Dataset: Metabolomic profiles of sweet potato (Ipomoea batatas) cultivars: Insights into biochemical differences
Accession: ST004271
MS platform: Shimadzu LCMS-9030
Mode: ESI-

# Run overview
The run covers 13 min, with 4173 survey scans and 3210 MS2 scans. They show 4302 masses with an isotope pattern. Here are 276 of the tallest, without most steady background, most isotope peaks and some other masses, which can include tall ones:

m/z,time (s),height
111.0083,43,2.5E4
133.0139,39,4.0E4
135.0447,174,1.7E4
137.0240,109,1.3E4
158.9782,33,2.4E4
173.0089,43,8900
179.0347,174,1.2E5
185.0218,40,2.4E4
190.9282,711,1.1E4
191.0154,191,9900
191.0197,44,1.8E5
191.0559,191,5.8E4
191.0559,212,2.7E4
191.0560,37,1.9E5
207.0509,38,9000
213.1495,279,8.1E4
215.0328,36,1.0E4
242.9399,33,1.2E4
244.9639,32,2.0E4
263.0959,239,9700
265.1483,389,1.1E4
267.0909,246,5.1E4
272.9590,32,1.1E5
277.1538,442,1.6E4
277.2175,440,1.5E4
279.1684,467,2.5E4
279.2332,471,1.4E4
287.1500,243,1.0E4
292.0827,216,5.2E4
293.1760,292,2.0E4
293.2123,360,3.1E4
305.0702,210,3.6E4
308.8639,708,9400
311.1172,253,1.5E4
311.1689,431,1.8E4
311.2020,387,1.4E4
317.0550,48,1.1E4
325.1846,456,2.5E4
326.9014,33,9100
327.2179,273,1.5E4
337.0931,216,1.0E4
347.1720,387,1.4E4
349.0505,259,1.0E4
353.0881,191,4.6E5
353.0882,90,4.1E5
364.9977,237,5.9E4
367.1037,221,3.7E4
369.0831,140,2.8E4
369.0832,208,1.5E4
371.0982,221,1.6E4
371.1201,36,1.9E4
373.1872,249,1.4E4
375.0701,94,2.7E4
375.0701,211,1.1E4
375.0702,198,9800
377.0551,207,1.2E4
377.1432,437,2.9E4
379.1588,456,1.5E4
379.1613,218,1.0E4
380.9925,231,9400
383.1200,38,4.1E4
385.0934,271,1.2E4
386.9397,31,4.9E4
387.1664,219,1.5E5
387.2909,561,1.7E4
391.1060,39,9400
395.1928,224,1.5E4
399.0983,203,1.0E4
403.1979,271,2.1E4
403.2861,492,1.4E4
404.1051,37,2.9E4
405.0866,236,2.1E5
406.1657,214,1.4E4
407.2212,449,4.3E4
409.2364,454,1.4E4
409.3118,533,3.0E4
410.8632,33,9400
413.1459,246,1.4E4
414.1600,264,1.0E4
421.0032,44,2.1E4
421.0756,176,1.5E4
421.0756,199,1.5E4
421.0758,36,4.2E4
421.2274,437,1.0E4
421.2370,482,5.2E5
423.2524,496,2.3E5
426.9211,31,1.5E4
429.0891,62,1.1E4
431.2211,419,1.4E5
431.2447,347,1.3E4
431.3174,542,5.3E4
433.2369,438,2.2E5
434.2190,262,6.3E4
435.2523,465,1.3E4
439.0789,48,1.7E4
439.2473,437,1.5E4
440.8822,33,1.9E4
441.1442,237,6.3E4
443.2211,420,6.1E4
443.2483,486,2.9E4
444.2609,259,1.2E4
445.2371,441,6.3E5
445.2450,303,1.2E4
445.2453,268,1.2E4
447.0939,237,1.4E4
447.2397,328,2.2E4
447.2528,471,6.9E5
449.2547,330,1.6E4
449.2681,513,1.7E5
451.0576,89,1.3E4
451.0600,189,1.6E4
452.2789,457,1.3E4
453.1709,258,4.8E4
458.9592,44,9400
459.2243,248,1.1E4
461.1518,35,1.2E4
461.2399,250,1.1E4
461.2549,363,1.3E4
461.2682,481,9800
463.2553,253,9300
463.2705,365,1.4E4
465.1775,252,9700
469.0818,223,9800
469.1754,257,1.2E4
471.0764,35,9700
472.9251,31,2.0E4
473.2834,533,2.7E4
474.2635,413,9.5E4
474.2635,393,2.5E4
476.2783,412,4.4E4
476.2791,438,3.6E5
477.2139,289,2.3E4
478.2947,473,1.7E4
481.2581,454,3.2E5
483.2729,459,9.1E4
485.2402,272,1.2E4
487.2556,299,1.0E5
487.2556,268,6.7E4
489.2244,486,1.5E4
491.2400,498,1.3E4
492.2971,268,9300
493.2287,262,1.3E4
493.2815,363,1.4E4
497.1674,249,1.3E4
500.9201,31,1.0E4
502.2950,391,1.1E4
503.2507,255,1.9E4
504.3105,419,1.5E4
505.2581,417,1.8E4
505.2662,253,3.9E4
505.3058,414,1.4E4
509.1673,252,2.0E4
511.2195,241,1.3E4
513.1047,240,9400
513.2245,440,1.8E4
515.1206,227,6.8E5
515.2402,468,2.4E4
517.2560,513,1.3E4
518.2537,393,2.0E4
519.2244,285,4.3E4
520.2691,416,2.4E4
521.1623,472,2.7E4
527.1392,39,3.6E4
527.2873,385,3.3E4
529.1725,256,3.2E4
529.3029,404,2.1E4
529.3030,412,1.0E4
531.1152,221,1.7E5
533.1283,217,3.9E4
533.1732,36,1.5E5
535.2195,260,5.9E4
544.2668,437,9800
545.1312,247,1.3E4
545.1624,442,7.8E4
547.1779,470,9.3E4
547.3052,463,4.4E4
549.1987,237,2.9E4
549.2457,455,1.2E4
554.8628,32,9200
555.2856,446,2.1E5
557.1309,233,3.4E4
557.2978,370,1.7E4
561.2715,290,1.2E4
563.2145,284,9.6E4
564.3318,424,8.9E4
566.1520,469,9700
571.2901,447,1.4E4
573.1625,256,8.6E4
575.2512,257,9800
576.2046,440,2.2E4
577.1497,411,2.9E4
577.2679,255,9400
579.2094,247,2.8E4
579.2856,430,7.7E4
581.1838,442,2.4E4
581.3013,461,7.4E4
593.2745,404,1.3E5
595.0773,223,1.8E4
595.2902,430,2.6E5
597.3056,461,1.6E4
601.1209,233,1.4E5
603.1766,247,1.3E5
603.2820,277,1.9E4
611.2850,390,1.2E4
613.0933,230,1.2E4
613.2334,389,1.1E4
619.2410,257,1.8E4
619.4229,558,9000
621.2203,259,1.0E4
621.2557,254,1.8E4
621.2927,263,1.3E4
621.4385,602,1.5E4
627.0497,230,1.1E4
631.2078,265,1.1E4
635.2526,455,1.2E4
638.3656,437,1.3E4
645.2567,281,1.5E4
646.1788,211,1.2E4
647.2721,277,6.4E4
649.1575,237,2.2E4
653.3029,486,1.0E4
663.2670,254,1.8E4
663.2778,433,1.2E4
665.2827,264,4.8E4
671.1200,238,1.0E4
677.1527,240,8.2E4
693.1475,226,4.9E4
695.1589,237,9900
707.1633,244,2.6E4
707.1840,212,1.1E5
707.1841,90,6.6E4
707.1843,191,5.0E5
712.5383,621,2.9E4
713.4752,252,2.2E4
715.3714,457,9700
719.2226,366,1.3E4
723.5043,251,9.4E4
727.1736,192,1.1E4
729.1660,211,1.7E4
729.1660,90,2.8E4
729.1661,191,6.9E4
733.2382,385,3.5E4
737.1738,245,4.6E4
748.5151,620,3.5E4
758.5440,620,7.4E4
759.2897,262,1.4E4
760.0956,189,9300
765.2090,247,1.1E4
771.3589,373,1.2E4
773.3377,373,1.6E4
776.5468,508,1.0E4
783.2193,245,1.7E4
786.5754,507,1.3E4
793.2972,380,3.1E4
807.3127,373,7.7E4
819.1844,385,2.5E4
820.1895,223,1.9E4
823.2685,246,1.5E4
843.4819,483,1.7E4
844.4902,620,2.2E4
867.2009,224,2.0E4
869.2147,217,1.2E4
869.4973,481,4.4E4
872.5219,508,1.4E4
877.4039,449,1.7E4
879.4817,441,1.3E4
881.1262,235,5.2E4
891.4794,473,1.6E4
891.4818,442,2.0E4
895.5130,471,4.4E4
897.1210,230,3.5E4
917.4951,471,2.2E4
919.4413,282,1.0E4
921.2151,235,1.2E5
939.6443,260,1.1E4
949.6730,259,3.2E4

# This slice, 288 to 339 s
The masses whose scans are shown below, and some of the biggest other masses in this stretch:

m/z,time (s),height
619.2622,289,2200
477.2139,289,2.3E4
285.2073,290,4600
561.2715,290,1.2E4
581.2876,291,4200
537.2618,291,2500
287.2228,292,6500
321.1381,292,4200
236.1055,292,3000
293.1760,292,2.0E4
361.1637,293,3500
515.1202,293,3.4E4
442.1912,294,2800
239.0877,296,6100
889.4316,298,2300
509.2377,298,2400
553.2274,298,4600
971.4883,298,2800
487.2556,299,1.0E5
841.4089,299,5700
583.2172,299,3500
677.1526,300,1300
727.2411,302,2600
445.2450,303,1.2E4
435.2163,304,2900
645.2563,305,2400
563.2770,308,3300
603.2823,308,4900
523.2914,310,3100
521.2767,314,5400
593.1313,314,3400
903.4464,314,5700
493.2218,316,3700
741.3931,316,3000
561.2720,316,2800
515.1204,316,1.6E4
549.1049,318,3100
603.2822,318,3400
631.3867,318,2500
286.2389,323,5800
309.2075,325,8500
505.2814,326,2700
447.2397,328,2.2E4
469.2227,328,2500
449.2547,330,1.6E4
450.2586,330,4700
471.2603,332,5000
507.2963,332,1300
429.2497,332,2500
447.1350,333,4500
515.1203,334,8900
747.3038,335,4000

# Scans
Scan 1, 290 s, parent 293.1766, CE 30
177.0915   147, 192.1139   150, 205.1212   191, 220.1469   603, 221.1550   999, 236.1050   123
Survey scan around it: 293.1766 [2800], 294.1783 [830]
C17H26O4, seen as [M-H]-. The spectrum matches 3-(3,5-Di-tert-butyl-1-hydroxy-4-oxocyclohexa-2,5-dien-1-yl)propanoic acid, CC(C)(C)C1=CC(O)(CCC(=O)O)C=C(C(C)(C)C)C1=O (MSI level 2).
Peak formulas, by exact mass:
236.1050 = C13H16O4-•
221.1550 = C14H21O2- (loss of C3H4O2)
220.1469 = C14H20O2-•
177.0915 = C11H13O2- (loss of C6H12O2)

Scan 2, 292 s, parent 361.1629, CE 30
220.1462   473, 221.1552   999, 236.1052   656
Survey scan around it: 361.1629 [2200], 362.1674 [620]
Appears at about the same time as scan 1, and together they fit one molecule, C17H26O4, as [M-H]- there and [M-H+HCOONa]- here. The ion is then C18H26NaO6-.
Peak formulas, by exact mass:
236.1052 = C13H16O4-•
221.1552 = C14H21O2- (loss of C4H5NaO4)
220.1462 = C14H20O2-•

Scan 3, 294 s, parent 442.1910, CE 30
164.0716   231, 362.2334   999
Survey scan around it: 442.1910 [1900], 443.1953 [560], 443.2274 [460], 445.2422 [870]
Likely formula C21H33NO7S ([M-H]-, ion C21H32NO7S-). (p = 0.84).
Possible structures for C21H33NO7S [M-H]- (probability):
O=C(CCCCCCCCCCCOS(=O)(=O)O)NC(Cc1ccccc1)C(=O)O (in silico) 0.21
not listed 0.79
Peak formulas, by exact mass:
362.2334 = C21H32NO4- (loss of SO3)
164.0716 = C9H10NO2-

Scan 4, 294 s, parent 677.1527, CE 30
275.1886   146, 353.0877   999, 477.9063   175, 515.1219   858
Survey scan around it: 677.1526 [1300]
[M-H]- of C34H30O15; probably 3,4,5-tricaffeoylquinic acid, O=C(C=Cc1ccc(O)c(O)c1)OC1CC(O)(C(=O)O)CC(OC(=O)C=Cc2ccc(O)c(O)c2)C1OC(=O)C=Cc1ccc(O)c(O)c1 or a near isomer. (p = 0.82).
Possible structures for C34H30O15 [M-H]- (probability):
3,4,5-tricaffeoylquinic acid, O=C(C=Cc1ccc(O)c(O)c1)OC1CC(O)(C(=O)O)CC(OC(=O)C=Cc2ccc(O)c(O)c2)C1OC(=O)C=Cc1ccc(O)c(O)c1 0.34
1,3,5-Tricaffeoylquinic acid, O=C(C=Cc1ccc(O)c(O)c1)OC1CC(OC(=O)C=Cc2ccc(O)c(O)c2)(C(=O)O)CC(OC(=O)C=Cc2ccc(O)c(O)c2)C1O 0.18
O=C(C=Cc1ccc(O)c(O)c1)OC1CC(OC(=O)C=Cc2ccc(O)c(O)c2)(C(=O)O)CC(O)C1OC(=O)C=Cc1ccc(O)c(O)c1 0.05
O=C(C=Cc1ccc(O)c(O)c1)OC1CCC(O)(C(=O)O)C(OC(=O)C=Cc2ccc(O)c(O)c2)C1OC(=O)C=Cc1ccc(O)c(O)c1 0.05
not listed 0.38
Peak formulas, by exact mass:
515.1219 = C25H23O12- (loss of C9H6O3)
353.0877 = C16H17O9-

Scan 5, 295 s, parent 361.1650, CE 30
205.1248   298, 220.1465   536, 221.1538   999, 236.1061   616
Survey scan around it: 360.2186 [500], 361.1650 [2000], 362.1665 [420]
Appears at about the same time as scan 1, and the two masses fit one molecule, C17H26O4, as [M-H]- there and [M-H+HCOONa]- here. The ion is then C18H26NaO6-.
Peak formulas, by exact mass:
236.1061 = C13H16O4-•
221.1538 = C14H21O2- (loss of C4H5NaO4)
220.1465 = C14H20O2-•

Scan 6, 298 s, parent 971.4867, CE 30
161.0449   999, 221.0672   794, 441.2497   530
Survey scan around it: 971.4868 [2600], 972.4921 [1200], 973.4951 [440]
Best ion formula, uncertain: C48H75O20-. A better scan would help confirm this. (p = 0.73).
Possible structures for C47H74O18 [M+HCOO]- (probability):
Purpurea glycoside A, CC1OC(OC2C(C)OC(OC3CCC4(C)C(CCC5C4CCC4(C)C(C6=CC(=O)OC6)CCC54O)C3)CC2OC2CC(OC3OC(CO)C(O)C(O)C3O)C(O)C(C)O2)CC(O)C1O 0.26
not listed 0.74
Peak formulas, by exact mass:
441.2497 = C23H37O8-
221.0672 = C8H13O7-
161.0449 = C6H9O5-

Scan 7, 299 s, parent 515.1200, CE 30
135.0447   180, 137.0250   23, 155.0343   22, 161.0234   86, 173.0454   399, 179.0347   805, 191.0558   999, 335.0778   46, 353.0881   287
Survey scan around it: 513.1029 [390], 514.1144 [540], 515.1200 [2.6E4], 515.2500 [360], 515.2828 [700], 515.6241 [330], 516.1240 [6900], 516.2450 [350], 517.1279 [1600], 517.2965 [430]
[M-H]- of C25H24O12, probably 3,4-di-O-caffeoylquinic acid, O=C(C=Cc1ccc(O)c(O)c1)OC1CC(O)(C(=O)O)CC(O)C1OC(=O)C=Cc1ccc(O)c(O)c1. (p = 0.70).
Possible structures for C25H24O12 [M-H]- (probability):
3,4-di-O-caffeoylquinic acid, O=C(C=Cc1ccc(O)c(O)c1)OC1CC(O)(C(=O)O)CC(O)C1OC(=O)C=Cc1ccc(O)c(O)c1 0.70
Isochlorogenic acid A, O=C(C=Cc1ccc(O)c(O)c1)OC1CC(O)(C(=O)O)CC(OC(=O)C=Cc2ccc(O)c(O)c2)C1O 0.05
not listed 0.25
Peak formulas, by exact mass:
353.0881 = C16H17O9- (loss of C9H6O3)
335.0778 = C16H15O8- (loss of C9H8O4)
191.0558 = C7H11O6- quinate
179.0347 = C9H7O4- caffeate
173.0454 = C7H9O5-
161.0234 = C9H5O3- (*C(=O)C=Cc1ccc(O)c(O)c1)
135.0447 = C8H7O2- (*C=Cc1ccc(O)c(O)c1)

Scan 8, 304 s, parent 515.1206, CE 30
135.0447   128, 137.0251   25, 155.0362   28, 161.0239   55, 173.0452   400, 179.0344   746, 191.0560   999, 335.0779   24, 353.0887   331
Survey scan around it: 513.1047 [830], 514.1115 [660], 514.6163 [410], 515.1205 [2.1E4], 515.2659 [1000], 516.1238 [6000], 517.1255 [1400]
[M-H]- of C25H24O12, probably 3,4-di-O-caffeoylquinic acid, O=C(C=Cc1ccc(O)c(O)c1)OC1CC(O)(C(=O)O)CC(O)C1OC(=O)C=Cc1ccc(O)c(O)c1. (p = 0.70).
Possible structures for C25H24O12 [M-H]- (probability):
3,4-di-O-caffeoylquinic acid, O=C(C=Cc1ccc(O)c(O)c1)OC1CC(O)(C(=O)O)CC(O)C1OC(=O)C=Cc1ccc(O)c(O)c1 0.70
Isochlorogenic acid A, O=C(C=Cc1ccc(O)c(O)c1)OC1CC(O)(C(=O)O)CC(OC(=O)C=Cc2ccc(O)c(O)c2)C1O 0.05
not listed 0.25
Peak formulas, by exact mass:
353.0887 = C16H17O9- (loss of C9H6O3)
191.0560 = C7H11O6- quinate
179.0344 = C9H7O4- caffeate
173.0452 = C7H9O5-
161.0239 = C9H5O3- (*C(=O)C=Cc1ccc(O)c(O)c1)
135.0447 = C8H7O2- (*C=Cc1ccc(O)c(O)c1)

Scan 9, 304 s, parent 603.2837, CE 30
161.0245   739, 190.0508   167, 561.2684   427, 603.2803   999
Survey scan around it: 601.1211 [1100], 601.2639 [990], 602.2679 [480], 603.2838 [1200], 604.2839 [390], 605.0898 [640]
Best ion formula, uncertain: C32H43O11-. This ion alone may not settle the call. (p = 0.76).
Peak formulas, by exact mass:
603.2803 = C32H43O11- (precursor)
561.2684 = C30H41O10- (loss of C2H2O)
161.0245 = C9H5O3-

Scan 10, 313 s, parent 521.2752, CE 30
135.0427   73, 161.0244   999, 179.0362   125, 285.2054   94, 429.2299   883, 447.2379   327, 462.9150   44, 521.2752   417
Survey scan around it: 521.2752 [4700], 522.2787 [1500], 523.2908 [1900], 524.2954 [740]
Ion formula C28H41O9-; adduct and structure open. (p = 0.99).
Peak formulas, by exact mass:
521.2752 = C28H41O9- (precursor)
447.2379 = C25H35O7- (loss of C3H6O2)
429.2299 = C25H33O6- (loss of C3H8O3)
285.2054 = C16H29O4-
161.0244 = C9H5O3-

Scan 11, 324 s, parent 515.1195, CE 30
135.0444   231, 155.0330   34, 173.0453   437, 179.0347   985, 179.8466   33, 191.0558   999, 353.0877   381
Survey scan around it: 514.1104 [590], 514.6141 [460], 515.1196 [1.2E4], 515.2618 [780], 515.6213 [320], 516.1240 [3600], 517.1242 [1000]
[M-H]- of C25H24O12, probably 3,4-di-O-caffeoylquinic acid, O=C(C=Cc1ccc(O)c(O)c1)OC1CC(O)(C(=O)O)CC(O)C1OC(=O)C=Cc1ccc(O)c(O)c1. (p = 0.70).
Possible structures for C25H24O12 [M-H]- (probability):
3,4-di-O-caffeoylquinic acid, O=C(C=Cc1ccc(O)c(O)c1)OC1CC(O)(C(=O)O)CC(O)C1OC(=O)C=Cc1ccc(O)c(O)c1 0.70
Isochlorogenic acid A, O=C(C=Cc1ccc(O)c(O)c1)OC1CC(O)(C(=O)O)CC(OC(=O)C=Cc2ccc(O)c(O)c2)C1O 0.05
not listed 0.25
Peak formulas, by exact mass:
353.0877 = C16H17O9- (loss of C9H6O3)
191.0558 = C7H11O6- quinate
179.0347 = C9H7O4- caffeate
173.0453 = C7H9O5-
135.0444 = C8H7O2- (*C=Cc1ccc(O)c(O)c1)

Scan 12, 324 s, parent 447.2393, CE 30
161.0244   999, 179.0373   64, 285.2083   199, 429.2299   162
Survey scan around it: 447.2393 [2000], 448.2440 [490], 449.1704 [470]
Likely formula C25H36O7 ([M-H]-, ion C25H35O7-). A better scan would help confirm this. (p = 0.92).
Peak formulas, by exact mass:
429.2299 = C25H33O6- (loss of H2O)
285.2083 = C16H29O4- (loss of C9H6O3)
161.0244 = C9H5O3-

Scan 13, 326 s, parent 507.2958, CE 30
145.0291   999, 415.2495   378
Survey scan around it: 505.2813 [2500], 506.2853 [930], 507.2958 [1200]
Ion formula C28H43O8-; adduct and structure open. A better scan would help confirm this. (p = 0.94).
Peak formulas, by exact mass:
415.2495 = C25H35O5- (loss of C3H8O3)
145.0291 = C9H5O2-

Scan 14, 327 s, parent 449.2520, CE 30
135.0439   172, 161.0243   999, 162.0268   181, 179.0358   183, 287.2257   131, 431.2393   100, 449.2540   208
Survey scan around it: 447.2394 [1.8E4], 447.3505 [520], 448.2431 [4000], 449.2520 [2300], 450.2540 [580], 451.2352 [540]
Likely formula C25H38O7 ([M-H]-, ion C25H37O7-). A better scan would help confirm this. (p = 0.89).
Peak formulas, by exact mass:
449.2540 = C25H37O7- (precursor)
179.0358 = C9H7O4-
161.0243 = C9H5O3-

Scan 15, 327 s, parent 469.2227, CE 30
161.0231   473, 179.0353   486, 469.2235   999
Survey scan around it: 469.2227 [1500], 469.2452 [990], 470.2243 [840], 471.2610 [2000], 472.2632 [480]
Elutes with scan 12, and together they fit one molecule, C25H36O7, as [M-H]- there and [M+Na-2H]- here. Going by this scan only: Best ion formula, uncertain: C27H33O7-. (p = 0.77).
Peak formulas, by exact mass:
469.2235 = C27H33O7- (precursor)
179.0353 = C9H7O4-

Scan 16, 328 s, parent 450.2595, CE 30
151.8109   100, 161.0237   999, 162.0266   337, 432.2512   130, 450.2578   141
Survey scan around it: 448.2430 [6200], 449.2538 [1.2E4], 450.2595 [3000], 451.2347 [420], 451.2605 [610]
Likely formula C25H38O7 ([M-H]-, ion C25H37O7-). (p = 0.93) Likely class: Cinnamic acids and derivatives. The selected precursor is its M+1 isotope peak.

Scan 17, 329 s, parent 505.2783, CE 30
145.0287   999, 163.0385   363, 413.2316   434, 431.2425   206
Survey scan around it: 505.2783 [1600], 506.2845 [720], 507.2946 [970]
Best ion formula, uncertain: C28H41O8-. A better scan would help confirm this. (p = 0.88).
Peak formulas, by exact mass:
431.2425 = C25H35O6- (loss of C3H6O2)
413.2316 = C25H33O5- (loss of C3H8O3)
145.0287 = C9H5O2-

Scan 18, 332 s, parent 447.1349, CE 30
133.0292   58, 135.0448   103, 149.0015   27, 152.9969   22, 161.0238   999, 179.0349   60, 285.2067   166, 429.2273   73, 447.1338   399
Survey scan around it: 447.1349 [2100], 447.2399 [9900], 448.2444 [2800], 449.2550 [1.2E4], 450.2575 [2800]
Ranked ion formulas (unconfirmed): C19H29O8P2- 0.56. Top candidate: [M-H]- of C19H30O8P2. Under C19H29O8P2-: fragment formulas: 285.2067 C16H29O4-, 179.0349 C9H7O4-, 161.0238 C9H5O3-, 135.0448 C8H7O2-, 133.0292 C8H5O2-. The spectrum may be mixed.

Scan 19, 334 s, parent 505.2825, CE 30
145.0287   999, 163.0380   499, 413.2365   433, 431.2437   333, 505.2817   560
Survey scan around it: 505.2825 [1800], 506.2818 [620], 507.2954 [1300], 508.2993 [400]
Best ion formula, uncertain: C28H41O8-. A better scan would help confirm this. (p = 0.90).
Peak formulas, by exact mass:
505.2817 = C28H41O8- (precursor)
431.2437 = C25H35O6- (loss of C3H6O2)
145.0287 = C9H5O2-

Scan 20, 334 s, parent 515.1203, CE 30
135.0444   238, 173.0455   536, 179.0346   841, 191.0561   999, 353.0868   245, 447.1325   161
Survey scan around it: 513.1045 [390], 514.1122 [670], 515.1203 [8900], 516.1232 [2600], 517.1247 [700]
[M-H]- of C25H24O12, probably 3,4-di-O-caffeoylquinic acid, O=C(C=Cc1ccc(O)c(O)c1)OC1CC(O)(C(=O)O)CC(O)C1OC(=O)C=Cc1ccc(O)c(O)c1. (p = 0.70).
Possible structures for C25H24O12 [M-H]- (probability):
3,4-di-O-caffeoylquinic acid, O=C(C=Cc1ccc(O)c(O)c1)OC1CC(O)(C(=O)O)CC(O)C1OC(=O)C=Cc1ccc(O)c(O)c1 0.70
Isochlorogenic acid A, O=C(C=Cc1ccc(O)c(O)c1)OC1CC(O)(C(=O)O)CC(OC(=O)C=Cc2ccc(O)c(O)c2)C1O 0.05
not listed 0.25
Peak formulas, by exact mass:
353.0868 = C16H17O9- (loss of C9H6O3)
191.0561 = C7H11O6- quinate
179.0346 = C9H7O4- caffeate
173.0455 = C7H9O5-
135.0444 = C8H7O2- (*C=Cc1ccc(O)c(O)c1)

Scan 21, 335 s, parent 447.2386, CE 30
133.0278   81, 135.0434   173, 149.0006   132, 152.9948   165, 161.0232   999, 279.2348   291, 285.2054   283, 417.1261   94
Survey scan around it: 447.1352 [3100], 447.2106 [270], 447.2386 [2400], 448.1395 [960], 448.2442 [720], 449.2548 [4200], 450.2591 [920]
Ion formula C25H35O7-; adduct and structure open. A better scan would help confirm this. (p = 0.98) The spectrum may be mixed.
Peak formulas, by exact mass:
285.2054 = C16H29O4- (loss of C9H6O3)
161.0232 = C9H5O3-

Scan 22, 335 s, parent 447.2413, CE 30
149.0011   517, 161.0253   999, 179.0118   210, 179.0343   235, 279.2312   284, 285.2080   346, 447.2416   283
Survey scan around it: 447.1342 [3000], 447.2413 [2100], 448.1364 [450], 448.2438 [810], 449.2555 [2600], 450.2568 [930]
Ion formula C25H35O7-; adduct and structure open. A better scan would help confirm this. The spectrum may be mixed.

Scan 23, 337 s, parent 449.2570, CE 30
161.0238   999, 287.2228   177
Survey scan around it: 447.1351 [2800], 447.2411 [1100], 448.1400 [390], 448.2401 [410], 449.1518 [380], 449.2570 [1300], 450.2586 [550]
Likely formula C25H38O7 ([M-H]-, ion C25H37O7-). (p = 0.80).
Possible structures for C25H38O7 [M-H]- (probability):
O=C(O)CCCCCCCCC(CCCCCCO)OC(=O)C=Cc1ccc(O)c(O)c1 (in silico) 0.11
not listed 0.89
Peak formulas, by exact mass:
287.2228 = C16H31O4- (loss of C9H6O3)
161.0238 = C9H5O3-

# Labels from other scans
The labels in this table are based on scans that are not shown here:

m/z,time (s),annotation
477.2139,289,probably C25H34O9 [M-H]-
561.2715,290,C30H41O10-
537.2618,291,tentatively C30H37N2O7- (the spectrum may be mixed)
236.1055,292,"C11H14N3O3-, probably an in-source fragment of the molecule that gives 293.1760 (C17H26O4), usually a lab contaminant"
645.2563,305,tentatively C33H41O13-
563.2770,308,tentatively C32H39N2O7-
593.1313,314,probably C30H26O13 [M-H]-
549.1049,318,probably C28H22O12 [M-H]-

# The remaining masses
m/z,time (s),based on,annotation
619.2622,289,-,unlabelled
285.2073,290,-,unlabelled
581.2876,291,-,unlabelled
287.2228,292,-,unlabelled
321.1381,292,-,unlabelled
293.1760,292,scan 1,"putatively 3-(3,5-Di-tert-butyl-1-hydroxy-4-oxocyclohexa-2,5-dien-1-yl)propanoic acid, C17H26O4 [M-H]-, usually a lab contaminant"
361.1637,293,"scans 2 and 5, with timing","probably [M-H+HCOONa]- of the molecule that gives 293.1760 (C17H26O4), usually a lab contaminant"
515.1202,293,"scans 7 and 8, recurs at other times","likely 3,4-di-O-caffeoylquinic acid, C25H24O12 [M-H]- (perhaps background, or a peak's tail)"
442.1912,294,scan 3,probably C21H33NO7S [M-H]-
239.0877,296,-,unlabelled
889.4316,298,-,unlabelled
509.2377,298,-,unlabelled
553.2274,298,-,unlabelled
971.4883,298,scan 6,tentatively C48H75O20-
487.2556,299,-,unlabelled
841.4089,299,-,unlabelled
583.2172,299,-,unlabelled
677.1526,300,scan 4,"likely 3,4,5-tricaffeoylquinic acid or an isomer, C34H30O15 [M-H]-"
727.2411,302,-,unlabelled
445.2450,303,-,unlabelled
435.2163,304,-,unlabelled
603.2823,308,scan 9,tentatively C32H43O11-
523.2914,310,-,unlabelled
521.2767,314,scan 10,C28H41O9-
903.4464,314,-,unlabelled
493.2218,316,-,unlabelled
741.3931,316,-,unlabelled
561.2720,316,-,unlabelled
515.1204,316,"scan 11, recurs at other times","likely 3,4-di-O-caffeoylquinic acid, C25H24O12 [M-H]- (perhaps background, or a peak's tail)"
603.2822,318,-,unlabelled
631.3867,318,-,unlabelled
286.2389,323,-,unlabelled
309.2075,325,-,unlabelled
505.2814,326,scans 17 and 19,tentatively C28H41O8-
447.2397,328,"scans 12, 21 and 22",probably C25H36O7 [M-H]-
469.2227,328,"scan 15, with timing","tentatively C27H33O7-, though it may just be [M+Na-2H]- of the molecule that gives 447.2397 (C25H36O7)"
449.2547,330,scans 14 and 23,probably C25H38O7 [M-H]-
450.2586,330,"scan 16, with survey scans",probably an isotope peak of 449.2547
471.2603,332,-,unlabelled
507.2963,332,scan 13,probably C28H43O8-
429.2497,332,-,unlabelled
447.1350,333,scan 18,unlabelled
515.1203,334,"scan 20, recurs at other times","likely 3,4-di-O-caffeoylquinic acid, C25H24O12 [M-H]- (perhaps background, or a peak's tail)"
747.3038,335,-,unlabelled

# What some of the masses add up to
- At 292 s, 3 masses probably come from one molecule, putatively 3-(3,5-Di-tert-butyl-1-hydroxy-4-oxocyclohexa-2,5-dien-1-yl)propanoic acid (C17H26O4), usually a lab contaminant: 293.1760 [M-H]-, 361.1637 [M-H+HCOONa]- and 236.1055 fragment.